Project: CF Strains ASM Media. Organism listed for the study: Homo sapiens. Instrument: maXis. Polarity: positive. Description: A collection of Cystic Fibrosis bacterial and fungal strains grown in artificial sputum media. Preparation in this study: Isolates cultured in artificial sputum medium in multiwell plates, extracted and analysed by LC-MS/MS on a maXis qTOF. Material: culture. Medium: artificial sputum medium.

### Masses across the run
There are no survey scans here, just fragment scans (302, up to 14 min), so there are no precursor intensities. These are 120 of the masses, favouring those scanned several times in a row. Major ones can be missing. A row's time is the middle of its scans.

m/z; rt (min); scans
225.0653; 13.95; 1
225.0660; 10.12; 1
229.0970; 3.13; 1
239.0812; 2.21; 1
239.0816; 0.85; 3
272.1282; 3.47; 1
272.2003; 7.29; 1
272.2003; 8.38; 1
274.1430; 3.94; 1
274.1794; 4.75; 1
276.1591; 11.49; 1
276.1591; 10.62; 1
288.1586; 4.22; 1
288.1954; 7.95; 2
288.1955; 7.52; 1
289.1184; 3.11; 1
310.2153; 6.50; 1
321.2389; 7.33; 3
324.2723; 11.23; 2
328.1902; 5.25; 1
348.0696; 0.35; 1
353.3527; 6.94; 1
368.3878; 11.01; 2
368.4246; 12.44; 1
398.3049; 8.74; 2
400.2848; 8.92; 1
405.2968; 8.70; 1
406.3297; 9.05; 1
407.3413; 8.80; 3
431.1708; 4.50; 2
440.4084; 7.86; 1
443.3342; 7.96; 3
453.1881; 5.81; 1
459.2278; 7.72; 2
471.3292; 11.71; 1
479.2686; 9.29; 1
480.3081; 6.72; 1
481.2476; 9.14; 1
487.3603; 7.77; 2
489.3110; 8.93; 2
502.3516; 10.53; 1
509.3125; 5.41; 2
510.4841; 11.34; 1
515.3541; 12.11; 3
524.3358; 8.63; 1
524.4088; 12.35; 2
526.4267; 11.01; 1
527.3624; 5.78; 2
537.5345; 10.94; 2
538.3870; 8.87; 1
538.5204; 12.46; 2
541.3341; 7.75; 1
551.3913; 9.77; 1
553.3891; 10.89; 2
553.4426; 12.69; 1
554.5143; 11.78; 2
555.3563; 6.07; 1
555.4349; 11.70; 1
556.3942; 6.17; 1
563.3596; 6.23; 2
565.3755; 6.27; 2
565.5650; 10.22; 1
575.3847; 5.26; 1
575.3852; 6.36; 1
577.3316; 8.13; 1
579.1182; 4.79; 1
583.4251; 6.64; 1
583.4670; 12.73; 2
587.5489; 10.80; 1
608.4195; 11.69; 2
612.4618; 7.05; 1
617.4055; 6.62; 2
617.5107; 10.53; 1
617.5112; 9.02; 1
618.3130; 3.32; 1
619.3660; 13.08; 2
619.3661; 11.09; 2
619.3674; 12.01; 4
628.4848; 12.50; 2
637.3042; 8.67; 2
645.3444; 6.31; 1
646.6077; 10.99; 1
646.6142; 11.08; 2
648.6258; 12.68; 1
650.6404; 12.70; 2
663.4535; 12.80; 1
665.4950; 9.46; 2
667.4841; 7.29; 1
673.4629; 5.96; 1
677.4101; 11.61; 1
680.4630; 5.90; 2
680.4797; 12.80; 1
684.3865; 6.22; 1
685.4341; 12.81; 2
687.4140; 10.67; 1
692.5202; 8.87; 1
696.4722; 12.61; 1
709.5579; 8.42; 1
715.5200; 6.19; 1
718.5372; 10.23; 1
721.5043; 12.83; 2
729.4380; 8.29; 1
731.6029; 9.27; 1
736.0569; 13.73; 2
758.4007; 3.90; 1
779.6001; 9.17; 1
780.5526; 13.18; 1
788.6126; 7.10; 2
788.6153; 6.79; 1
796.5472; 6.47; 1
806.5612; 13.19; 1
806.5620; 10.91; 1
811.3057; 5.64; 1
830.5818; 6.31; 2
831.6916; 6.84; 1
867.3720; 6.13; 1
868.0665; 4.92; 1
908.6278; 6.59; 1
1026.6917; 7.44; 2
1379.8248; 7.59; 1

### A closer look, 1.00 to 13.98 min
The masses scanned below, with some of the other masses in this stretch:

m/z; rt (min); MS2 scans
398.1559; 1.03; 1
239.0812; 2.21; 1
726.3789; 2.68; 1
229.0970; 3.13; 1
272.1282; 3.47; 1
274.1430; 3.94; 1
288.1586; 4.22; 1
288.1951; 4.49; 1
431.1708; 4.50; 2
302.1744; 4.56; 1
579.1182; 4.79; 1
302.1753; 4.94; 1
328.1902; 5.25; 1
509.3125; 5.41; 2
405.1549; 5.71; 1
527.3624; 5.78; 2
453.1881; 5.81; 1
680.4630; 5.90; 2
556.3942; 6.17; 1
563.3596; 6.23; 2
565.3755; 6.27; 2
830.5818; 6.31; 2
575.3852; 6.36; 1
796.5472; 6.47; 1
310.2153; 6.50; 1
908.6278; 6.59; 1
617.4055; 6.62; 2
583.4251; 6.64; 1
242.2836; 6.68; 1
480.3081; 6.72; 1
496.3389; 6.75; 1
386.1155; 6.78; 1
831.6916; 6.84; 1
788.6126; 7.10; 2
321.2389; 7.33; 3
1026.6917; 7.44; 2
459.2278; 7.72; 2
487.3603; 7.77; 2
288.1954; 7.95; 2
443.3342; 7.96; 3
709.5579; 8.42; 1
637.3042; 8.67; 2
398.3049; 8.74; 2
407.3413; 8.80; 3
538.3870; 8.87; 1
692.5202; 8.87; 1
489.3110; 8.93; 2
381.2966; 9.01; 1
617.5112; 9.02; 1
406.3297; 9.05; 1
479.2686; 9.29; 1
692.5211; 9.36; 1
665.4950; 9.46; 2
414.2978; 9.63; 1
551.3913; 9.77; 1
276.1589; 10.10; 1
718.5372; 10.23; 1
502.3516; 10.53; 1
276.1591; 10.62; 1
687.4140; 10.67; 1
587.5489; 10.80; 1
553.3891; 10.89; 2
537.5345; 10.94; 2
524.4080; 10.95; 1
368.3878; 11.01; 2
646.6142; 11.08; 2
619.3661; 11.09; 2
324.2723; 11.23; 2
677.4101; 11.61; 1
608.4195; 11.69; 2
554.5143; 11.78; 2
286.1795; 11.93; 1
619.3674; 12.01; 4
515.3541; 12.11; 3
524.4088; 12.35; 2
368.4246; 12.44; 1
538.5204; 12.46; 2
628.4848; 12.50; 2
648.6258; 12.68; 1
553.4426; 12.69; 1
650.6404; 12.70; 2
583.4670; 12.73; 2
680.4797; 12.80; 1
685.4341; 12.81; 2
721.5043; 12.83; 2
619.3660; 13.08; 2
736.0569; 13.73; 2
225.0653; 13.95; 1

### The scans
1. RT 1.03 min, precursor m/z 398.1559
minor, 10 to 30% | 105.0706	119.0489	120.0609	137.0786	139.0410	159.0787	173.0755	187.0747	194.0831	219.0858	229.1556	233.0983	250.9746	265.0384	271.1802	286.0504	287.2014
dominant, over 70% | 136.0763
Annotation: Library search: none. No formula scored well. Low-mass fragments fit 105.0706 C8H9+.

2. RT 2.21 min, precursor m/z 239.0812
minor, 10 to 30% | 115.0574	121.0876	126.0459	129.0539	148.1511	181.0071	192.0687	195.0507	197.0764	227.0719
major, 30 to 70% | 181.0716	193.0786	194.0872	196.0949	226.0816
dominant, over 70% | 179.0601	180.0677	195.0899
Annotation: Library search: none. No formula scored well. Losses from the precursor: CO2 to 195.0899, C2H4O2 to 179.0601.

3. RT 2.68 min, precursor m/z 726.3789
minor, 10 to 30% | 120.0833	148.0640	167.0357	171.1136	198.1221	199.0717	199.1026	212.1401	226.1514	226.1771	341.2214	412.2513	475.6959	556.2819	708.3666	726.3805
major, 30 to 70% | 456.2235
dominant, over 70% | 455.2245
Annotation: Ion C37H50F2N7O6+; neutral C37H49F2N7O6, RDBE 16; structure open.
Peak assignments: m/z 120.0833 C5H11FNO+; m/z 171.1136 C8H15N2O2+; m/z 226.1514 C6H20N5O4+; m/z 708.3666 C37H48F2N7O5+; m/z 726.3805 C37H50F2N7O6+ precursor

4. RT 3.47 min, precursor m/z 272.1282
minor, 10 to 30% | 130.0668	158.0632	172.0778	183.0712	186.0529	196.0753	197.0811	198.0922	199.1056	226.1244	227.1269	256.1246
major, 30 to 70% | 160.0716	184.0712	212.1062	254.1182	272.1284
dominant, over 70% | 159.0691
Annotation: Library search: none. No formula scored well. Losses from the precursor: H2O to 254.1182, C2H4O2 to 212.1062.

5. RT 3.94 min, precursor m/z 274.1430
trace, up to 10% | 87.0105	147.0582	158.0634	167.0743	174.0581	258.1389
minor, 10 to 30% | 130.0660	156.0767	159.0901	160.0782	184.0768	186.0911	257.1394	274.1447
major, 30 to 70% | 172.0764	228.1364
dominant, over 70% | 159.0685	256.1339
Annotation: Likely formula C16H19NO3 ([M+H]+, ion C16H20NO3+). (p = 0.99).
Chance of each structure for C16H19NO3 [M+H]+: O=C(O)CCCCCCc1cc(=O)c2ccccc2[nH]1 (in silico) (17%); 2-hexyl-4-oxo-3H-quinoline-3-carboxylic acid, CCCCCCC1=Nc2ccccc2C(=O)C1C(=O)O (7%); 3-hydroxy-3-(2-oxocyclooctyl)-1H-indol-2-one, O=C1CCCCCCC1C1(O)C(=O)Nc2ccccc21 (5%); 8-hexyl-4-oxo-1H-quinoline-2-carboxylic acid, CCCCCCc1cccc2c(=O)cc(C(=O)O)[nH]c12 (5%); 7-(4-phenyl-1,3-oxazol-2-yl)heptanoic acid, O=C(O)CCCCCCc1nc(-c2ccccc2)co1 (4%); none of these (62%)
Peak assignments: m/z 130.0660 C9H8N+; m/z 172.0764 C11H10NO+; m/z 184.0768 C12H10NO+; m/z 186.0911 C12H12NO+; m/z 256.1339 C16H18NO2+; m/z 274.1447 C16H20NO3+ precursor

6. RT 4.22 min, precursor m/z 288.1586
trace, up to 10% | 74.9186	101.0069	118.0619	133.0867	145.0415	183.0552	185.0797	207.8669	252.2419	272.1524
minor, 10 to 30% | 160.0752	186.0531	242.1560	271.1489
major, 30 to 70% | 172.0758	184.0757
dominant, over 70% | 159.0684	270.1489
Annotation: Ion C17H22NO3+; neutral C17H21NO3, RDBE 8; structure open.
Peak assignments: m/z 160.0752 C10H10NO+; m/z 172.0758 C11H10NO+; m/z 184.0757 C12H10NO+; m/z 242.1560 C16H20NO+; m/z 270.1489 C17H20NO2+

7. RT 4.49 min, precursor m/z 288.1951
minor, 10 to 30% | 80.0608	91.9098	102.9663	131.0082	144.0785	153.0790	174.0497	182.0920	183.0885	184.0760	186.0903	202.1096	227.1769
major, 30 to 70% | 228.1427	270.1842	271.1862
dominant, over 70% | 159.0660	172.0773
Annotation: Ion formula probably C18H26NO2+. Much of the strong signal is not assigned to this ion.

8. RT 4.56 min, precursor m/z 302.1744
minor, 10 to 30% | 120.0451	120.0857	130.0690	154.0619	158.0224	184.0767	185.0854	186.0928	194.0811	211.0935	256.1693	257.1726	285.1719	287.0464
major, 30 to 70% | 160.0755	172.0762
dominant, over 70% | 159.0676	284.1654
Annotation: Likely formula C18H23NO3 ([M+H]+, ion C18H24NO3+). (p = 1.00).
Peak assignments: m/z 120.0451 C7H6NO+; m/z 160.0755 C10H10NO+; m/z 172.0762 C11H10NO+; m/z 184.0767 C12H10NO+; m/z 186.0928 C12H12NO+; m/z 194.0811 C10H12NO3+; m/z 256.1693 C17H22NO+; m/z 284.1654 C18H22NO2+

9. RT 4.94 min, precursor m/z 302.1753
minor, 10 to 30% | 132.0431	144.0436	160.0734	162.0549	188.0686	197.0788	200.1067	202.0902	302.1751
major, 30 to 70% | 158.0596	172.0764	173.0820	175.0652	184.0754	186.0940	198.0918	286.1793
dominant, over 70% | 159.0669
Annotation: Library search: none. No formula scored well.

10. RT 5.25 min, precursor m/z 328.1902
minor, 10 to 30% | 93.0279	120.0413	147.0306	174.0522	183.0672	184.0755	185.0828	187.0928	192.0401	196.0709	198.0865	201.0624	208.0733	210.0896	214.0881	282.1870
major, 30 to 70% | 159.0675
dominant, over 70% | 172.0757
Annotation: Composition C20H26NO3+; not identified further. (p = 0.98).
Peak assignments: m/z 172.0757 C11H10NO+; m/z 184.0755 C12H10NO+; m/z 210.0896 C14H12NO+; m/z 214.0881 C13H12NO2+; m/z 282.1870 C19H24NO+

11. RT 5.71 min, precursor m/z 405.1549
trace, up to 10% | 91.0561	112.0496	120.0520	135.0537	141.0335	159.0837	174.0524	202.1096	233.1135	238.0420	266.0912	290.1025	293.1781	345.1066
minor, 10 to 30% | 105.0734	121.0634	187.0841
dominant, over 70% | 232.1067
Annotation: Ion formula probably C19H26NaO8+. The call may need more than this one scan. (p = 0.72).
Chance of each structure for C19H26O8 [M+Na]+: CC(C)Cc1ccc(C(C)C(=O)OC2OC(C(=O)O)C(O)C(O)C2O)cc1 (30%); none of these (70%)
Peak assignments: m/z 121.0634 C6H10NaO+; m/z 233.1135 C12H18NaO3+

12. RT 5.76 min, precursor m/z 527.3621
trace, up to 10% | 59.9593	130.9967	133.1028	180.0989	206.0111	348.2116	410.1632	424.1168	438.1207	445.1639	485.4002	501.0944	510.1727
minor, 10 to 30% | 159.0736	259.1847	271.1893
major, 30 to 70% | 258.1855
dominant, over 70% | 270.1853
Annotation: Ion formula probably C35H47N2O2+. (p = 0.54).
Chance of each structure for C35H46N2O2 [M+H]+: COc1ccc2c(c1)C13CCCCC1C(C2)N(CC1CCCC2C4Cc5ccc(O)cc5C12CCN4C)CC3 (13%); none of these (87%)
Peak assignments: m/z 258.1855 C17H24NO+; m/z 270.1853 C18H24NO+

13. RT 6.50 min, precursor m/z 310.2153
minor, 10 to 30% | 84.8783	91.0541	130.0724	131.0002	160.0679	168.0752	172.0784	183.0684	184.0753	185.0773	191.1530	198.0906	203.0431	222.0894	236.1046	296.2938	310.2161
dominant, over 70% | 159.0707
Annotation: Ion formula probably C21H28NO+. A better scan would help confirm this. Much of the strong signal is not assigned to this ion.

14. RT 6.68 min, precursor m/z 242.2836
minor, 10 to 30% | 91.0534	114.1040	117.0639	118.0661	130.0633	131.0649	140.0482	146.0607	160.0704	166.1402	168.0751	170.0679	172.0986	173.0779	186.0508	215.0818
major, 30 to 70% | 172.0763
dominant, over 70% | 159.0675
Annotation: Ion formula probably C16H36N+. Much of the strong signal is not assigned to this ion.

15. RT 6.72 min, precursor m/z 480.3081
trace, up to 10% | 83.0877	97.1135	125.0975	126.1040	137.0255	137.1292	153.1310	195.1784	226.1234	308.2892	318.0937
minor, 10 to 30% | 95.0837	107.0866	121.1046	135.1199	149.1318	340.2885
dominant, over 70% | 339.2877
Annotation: Composition C23H47NO7P+; not identified further. (p = 0.98).
Peak assignments: m/z 107.0866 C8H11+; m/z 149.1318 C11H17+; m/z 226.1234 C15H16NO+; m/z 339.2877 C21H39O3+

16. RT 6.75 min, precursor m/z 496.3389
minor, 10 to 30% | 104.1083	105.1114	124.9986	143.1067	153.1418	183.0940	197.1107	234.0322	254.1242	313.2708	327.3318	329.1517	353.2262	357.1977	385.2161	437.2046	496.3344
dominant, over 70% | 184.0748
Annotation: [M+H]+ of LPC 16:0, C24H50NO7P (rule-based lipid annotation). The spectrum gives chain length, not branching or attachment site.
Peak assignments: m/z 104.1083 C5H14NO+; m/z 124.9986 C2H6O4P+; m/z 143.1067 C8H15O2+; m/z 496.3344 C24H51NO7P+ precursor

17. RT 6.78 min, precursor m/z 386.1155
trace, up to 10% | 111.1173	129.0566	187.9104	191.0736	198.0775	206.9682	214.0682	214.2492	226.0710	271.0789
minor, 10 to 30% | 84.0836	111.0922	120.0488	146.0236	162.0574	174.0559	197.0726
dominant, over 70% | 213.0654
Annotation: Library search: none. No formula scored well. Low-mass fragments fit 111.1173 C8H15+, 111.0922 C6H11N2+.

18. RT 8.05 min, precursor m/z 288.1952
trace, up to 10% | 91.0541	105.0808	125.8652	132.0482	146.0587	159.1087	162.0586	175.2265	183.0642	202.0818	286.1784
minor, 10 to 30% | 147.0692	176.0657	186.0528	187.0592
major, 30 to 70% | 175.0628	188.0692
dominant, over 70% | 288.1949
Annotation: Composition C18H26NO2+; not identified further. (p = 0.96).
Peak assignments: m/z 91.0541 C7H7+; m/z 188.0692 C11H10NO2+; m/z 288.1949 C18H26NO2+ precursor

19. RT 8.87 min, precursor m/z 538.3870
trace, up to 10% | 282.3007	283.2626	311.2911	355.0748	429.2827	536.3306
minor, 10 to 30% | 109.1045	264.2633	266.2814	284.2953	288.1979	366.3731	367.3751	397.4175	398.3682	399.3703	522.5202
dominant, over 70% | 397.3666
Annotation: Fragments are those of a lysophosphatidylethanolamine. Mass fits LPE 22:0, C27H56NO7P, as [M+H]+. Branching and the place of the chain on the backbone are not determined.
Peak assignments: m/z 283.2626 C18H35O2+; m/z 284.2953 C18H38NO+; m/z 288.1979 C18H26NO2+; m/z 366.3731 C24H48NO+; m/z 397.3666 C25H49O3+

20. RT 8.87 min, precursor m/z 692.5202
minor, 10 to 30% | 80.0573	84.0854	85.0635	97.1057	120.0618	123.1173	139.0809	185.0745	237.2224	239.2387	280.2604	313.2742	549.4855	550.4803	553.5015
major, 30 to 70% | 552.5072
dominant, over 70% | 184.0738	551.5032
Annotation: Composition C37H75NO8P+; not identified further. (p = 1.00).
Peak assignments: m/z 85.0635 C5H9O+; m/z 123.1173 C9H15+; m/z 184.0738 C5H15NO4P+; m/z 237.2224 C16H29O+; m/z 239.2387 C16H31O+; m/z 313.2742 C19H37O3+; m/z 549.4855 C35H65O4+; m/z 550.4803 C34H64NO4+; m/z 551.5032 C35H67O4+

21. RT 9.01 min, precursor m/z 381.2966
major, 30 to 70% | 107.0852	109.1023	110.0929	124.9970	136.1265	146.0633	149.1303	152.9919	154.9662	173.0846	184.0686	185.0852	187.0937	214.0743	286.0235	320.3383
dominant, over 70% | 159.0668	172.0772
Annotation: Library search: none. No formula scored well. Low-mass fragments fit 109.1023 C8H13+.

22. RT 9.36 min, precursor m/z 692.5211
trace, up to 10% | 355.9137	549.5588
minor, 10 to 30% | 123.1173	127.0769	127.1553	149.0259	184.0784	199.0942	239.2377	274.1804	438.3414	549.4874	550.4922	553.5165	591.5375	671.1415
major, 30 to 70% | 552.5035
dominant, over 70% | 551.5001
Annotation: Composition C37H75NO8P+; not identified further. (p = 1.00).
Peak assignments: m/z 123.1173 C9H15+; m/z 239.2377 C16H31O+; m/z 274.1804 C17H24NO2+; m/z 549.4874 C35H65O4+; m/z 550.4922 C31H69NO4P+; m/z 551.5001 C35H67O4+; m/z 553.5165 C35H69O4+

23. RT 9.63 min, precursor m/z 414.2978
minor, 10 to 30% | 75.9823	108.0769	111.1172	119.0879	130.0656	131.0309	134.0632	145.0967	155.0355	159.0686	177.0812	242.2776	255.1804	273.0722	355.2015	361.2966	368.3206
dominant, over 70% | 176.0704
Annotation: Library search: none. No formula scored well. Low-mass fragments fit 145.0967 C6H13N2O2+, 130.0656 C9H8N+, 111.1172 C8H15+.

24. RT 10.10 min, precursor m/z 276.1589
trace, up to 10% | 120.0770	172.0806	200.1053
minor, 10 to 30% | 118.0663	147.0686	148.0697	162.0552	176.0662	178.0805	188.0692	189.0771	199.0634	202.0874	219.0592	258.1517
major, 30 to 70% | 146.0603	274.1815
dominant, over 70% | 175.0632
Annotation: Likely formula C16H21NO3 ([M+H]+, ion C16H22NO3+). (p = 0.95). Likely class: Quinolines and derivatives.
Peak assignments: m/z 118.0663 C8H8N+; m/z 146.0603 C9H8NO+; m/z 162.0552 C9H8NO2+; m/z 188.0692 C11H10NO2+; m/z 202.0874 C12H12NO2+

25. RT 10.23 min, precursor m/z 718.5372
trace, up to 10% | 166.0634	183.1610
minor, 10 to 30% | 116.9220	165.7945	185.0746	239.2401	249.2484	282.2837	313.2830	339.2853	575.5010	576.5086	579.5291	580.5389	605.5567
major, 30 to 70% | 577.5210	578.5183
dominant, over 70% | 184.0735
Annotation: Composition C39H77NO8P+; not identified further. (p = 0.98).
Peak assignments: m/z 166.0634 C5H13NO3P+; m/z 184.0735 C5H15NO4P+; m/z 575.5010 C37H67O4+; m/z 576.5086 C33H71NO4P+; m/z 577.5210 C37H69O4+

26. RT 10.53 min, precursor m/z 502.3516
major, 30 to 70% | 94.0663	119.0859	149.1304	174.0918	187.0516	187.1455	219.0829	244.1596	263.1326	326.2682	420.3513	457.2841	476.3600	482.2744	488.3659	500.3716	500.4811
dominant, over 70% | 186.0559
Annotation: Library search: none. No formula scored well. Low-mass fragments fit 119.0859 C9H11+, 94.0663 C6H8N+.

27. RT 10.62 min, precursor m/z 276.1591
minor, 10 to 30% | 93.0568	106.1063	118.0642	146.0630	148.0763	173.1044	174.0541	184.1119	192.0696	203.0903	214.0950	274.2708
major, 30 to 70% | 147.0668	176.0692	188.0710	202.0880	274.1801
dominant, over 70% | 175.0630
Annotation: Likely formula C16H21NO3 ([M+H]+, ion C16H22NO3+). (p = 0.96).
Peak assignments: m/z 118.0642 C8H8N+; m/z 148.0763 C9H10NO+; m/z 174.0541 C10H8NO2+; m/z 184.1119 C13H14N+; m/z 188.0710 C11H10NO2+; m/z 202.0880 C12H12NO2+

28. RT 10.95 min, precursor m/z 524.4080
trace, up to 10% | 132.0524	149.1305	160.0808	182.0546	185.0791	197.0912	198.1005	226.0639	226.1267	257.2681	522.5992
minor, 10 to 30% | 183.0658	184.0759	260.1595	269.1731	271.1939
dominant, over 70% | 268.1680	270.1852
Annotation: Ion formula probably C27H59NO6P+.

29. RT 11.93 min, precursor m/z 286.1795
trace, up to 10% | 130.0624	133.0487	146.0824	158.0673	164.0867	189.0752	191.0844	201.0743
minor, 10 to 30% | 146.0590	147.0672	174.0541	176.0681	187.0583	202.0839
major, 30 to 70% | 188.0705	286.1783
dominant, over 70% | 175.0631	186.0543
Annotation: Likely formula C18H23NO2 ([M+H]+, ion C18H24NO2+). (p = 0.93).
Peak assignments: m/z 146.0590 C9H8NO+; m/z 174.0541 C10H8NO2+; m/z 186.0543 C11H8NO2+; m/z 188.0705 C11H10NO2+; m/z 191.0844 C15H11+; m/z 286.1783 C18H24NO2+ precursor

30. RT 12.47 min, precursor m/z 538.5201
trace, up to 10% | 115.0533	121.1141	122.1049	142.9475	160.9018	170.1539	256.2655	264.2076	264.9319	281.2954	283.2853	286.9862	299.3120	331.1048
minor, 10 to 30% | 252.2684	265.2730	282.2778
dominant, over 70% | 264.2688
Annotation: [M+H]+ of Cer 18:1;O2/16:0, C34H67NO3 (rule-based lipid annotation). Double-bond positions are not determined.
Peak assignments: m/z 252.2684 C17H34N+; m/z 256.2655 C16H34NO+; m/z 264.2688 C18H34N+; m/z 282.2778 C18H36NO+

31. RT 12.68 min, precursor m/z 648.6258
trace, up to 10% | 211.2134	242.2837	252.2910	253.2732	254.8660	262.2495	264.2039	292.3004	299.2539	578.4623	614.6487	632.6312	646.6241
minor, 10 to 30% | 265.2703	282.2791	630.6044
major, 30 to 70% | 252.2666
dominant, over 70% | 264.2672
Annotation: ceramide; Cer 18:1;O2/24:1; C42H81NO3; [M+H]+. Double-bond positions are not determined.
Peak assignments: m/z 242.2837 C16H36N+; m/z 252.2666 C17H34N+; m/z 264.2672 C18H34N+; m/z 282.2791 C18H36NO+; m/z 292.3004 C20H38N+

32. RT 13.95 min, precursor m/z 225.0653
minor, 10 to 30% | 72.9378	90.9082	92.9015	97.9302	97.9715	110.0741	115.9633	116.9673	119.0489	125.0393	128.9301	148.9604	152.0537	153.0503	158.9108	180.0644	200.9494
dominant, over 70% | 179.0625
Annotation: Ion formula probably C13H9N2O2+. Much of the strong signal is not assigned to this ion.

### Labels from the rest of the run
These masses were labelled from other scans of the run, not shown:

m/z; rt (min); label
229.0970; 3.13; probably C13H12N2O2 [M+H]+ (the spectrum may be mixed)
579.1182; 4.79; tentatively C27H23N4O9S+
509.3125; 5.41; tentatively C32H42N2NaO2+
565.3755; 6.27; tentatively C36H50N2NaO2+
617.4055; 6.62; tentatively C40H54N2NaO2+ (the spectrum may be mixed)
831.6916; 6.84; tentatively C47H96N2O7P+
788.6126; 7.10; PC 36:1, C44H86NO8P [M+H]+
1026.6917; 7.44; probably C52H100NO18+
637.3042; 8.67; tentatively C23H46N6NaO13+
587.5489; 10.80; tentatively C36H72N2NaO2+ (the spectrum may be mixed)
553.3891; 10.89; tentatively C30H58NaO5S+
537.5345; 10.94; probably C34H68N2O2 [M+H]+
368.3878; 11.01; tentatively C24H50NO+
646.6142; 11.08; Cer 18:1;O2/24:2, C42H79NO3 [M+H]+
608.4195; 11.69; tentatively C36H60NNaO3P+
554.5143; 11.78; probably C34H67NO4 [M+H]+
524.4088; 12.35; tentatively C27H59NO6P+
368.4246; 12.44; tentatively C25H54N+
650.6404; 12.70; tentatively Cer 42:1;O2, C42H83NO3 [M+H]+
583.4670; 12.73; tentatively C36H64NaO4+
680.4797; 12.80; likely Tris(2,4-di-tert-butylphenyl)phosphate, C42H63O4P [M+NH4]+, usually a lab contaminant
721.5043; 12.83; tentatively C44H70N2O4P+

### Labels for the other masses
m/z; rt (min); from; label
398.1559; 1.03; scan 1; not assigned
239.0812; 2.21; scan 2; not assigned
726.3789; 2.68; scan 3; C37H50F2N7O6+
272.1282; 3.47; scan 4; not assigned
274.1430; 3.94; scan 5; probably C16H19NO3 [M+H]+
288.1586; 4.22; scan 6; C17H22NO3+
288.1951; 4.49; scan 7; tentatively C18H26NO2+ (the spectrum may be mixed)
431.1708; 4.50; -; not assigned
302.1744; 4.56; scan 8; probably C18H23NO3 [M+H]+
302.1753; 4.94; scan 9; not assigned
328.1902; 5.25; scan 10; C20H26NO3+
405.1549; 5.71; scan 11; tentatively C19H26NaO8+
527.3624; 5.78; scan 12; tentatively C35H47N2O2+
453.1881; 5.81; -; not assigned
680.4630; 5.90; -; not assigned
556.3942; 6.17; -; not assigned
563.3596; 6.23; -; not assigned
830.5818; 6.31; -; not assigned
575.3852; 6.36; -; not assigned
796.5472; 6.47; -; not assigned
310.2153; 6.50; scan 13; tentatively C21H28NO+ (the spectrum may be mixed)
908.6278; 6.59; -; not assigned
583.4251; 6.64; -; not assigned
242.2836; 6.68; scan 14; tentatively C16H36N+ (the spectrum may be mixed)
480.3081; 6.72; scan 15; C23H47NO7P+
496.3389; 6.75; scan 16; LPC 16:0, C24H50NO7P [M+H]+
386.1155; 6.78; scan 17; not assigned
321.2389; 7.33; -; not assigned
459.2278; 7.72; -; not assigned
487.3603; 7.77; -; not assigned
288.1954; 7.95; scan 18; C18H26NO2+
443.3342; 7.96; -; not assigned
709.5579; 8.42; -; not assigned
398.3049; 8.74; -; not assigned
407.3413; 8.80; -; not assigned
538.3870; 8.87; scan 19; LPE 22:0, C27H56NO7P [M+H]+
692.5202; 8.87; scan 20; C37H75NO8P+
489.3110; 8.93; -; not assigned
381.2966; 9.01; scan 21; not assigned
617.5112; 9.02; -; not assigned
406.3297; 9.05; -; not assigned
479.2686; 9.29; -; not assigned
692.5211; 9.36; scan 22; C37H75NO8P+
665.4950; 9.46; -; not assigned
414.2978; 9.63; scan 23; not assigned
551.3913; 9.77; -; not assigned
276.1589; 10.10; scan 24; probably C16H21NO3 [M+H]+
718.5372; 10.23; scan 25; C39H77NO8P+
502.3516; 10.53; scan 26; not assigned
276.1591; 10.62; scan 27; probably C16H21NO3 [M+H]+
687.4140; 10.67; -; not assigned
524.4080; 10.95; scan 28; tentatively C27H59NO6P+
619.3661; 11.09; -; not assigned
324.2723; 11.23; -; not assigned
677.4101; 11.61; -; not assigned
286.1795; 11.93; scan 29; probably C18H23NO2 [M+H]+
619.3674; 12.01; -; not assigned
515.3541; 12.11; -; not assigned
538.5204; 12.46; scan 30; Cer 18:1;O2/16:0, C34H67NO3 [M+H]+
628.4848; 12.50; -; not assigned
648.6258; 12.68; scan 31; Cer 18:1;O2/24:1, C42H81NO3 [M+H]+
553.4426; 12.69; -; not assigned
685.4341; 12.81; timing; probably [M+Na]+ of the molecule that gives 680.4797 (likely Tris(2,4-di-tert-butylphenyl)phosphate), usually a lab contaminant
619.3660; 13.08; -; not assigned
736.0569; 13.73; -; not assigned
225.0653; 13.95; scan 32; tentatively C13H9N2O2+ (the spectrum may be mixed)

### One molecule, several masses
- At 12.80 min, 2 masses probably come from one molecule, likely Tris(2,4-di-tert-butylphenyl)phosphate (C42H63O4P), usually a lab contaminant: 680.4797 [M+NH4]+ and 685.4341 [M+Na]+.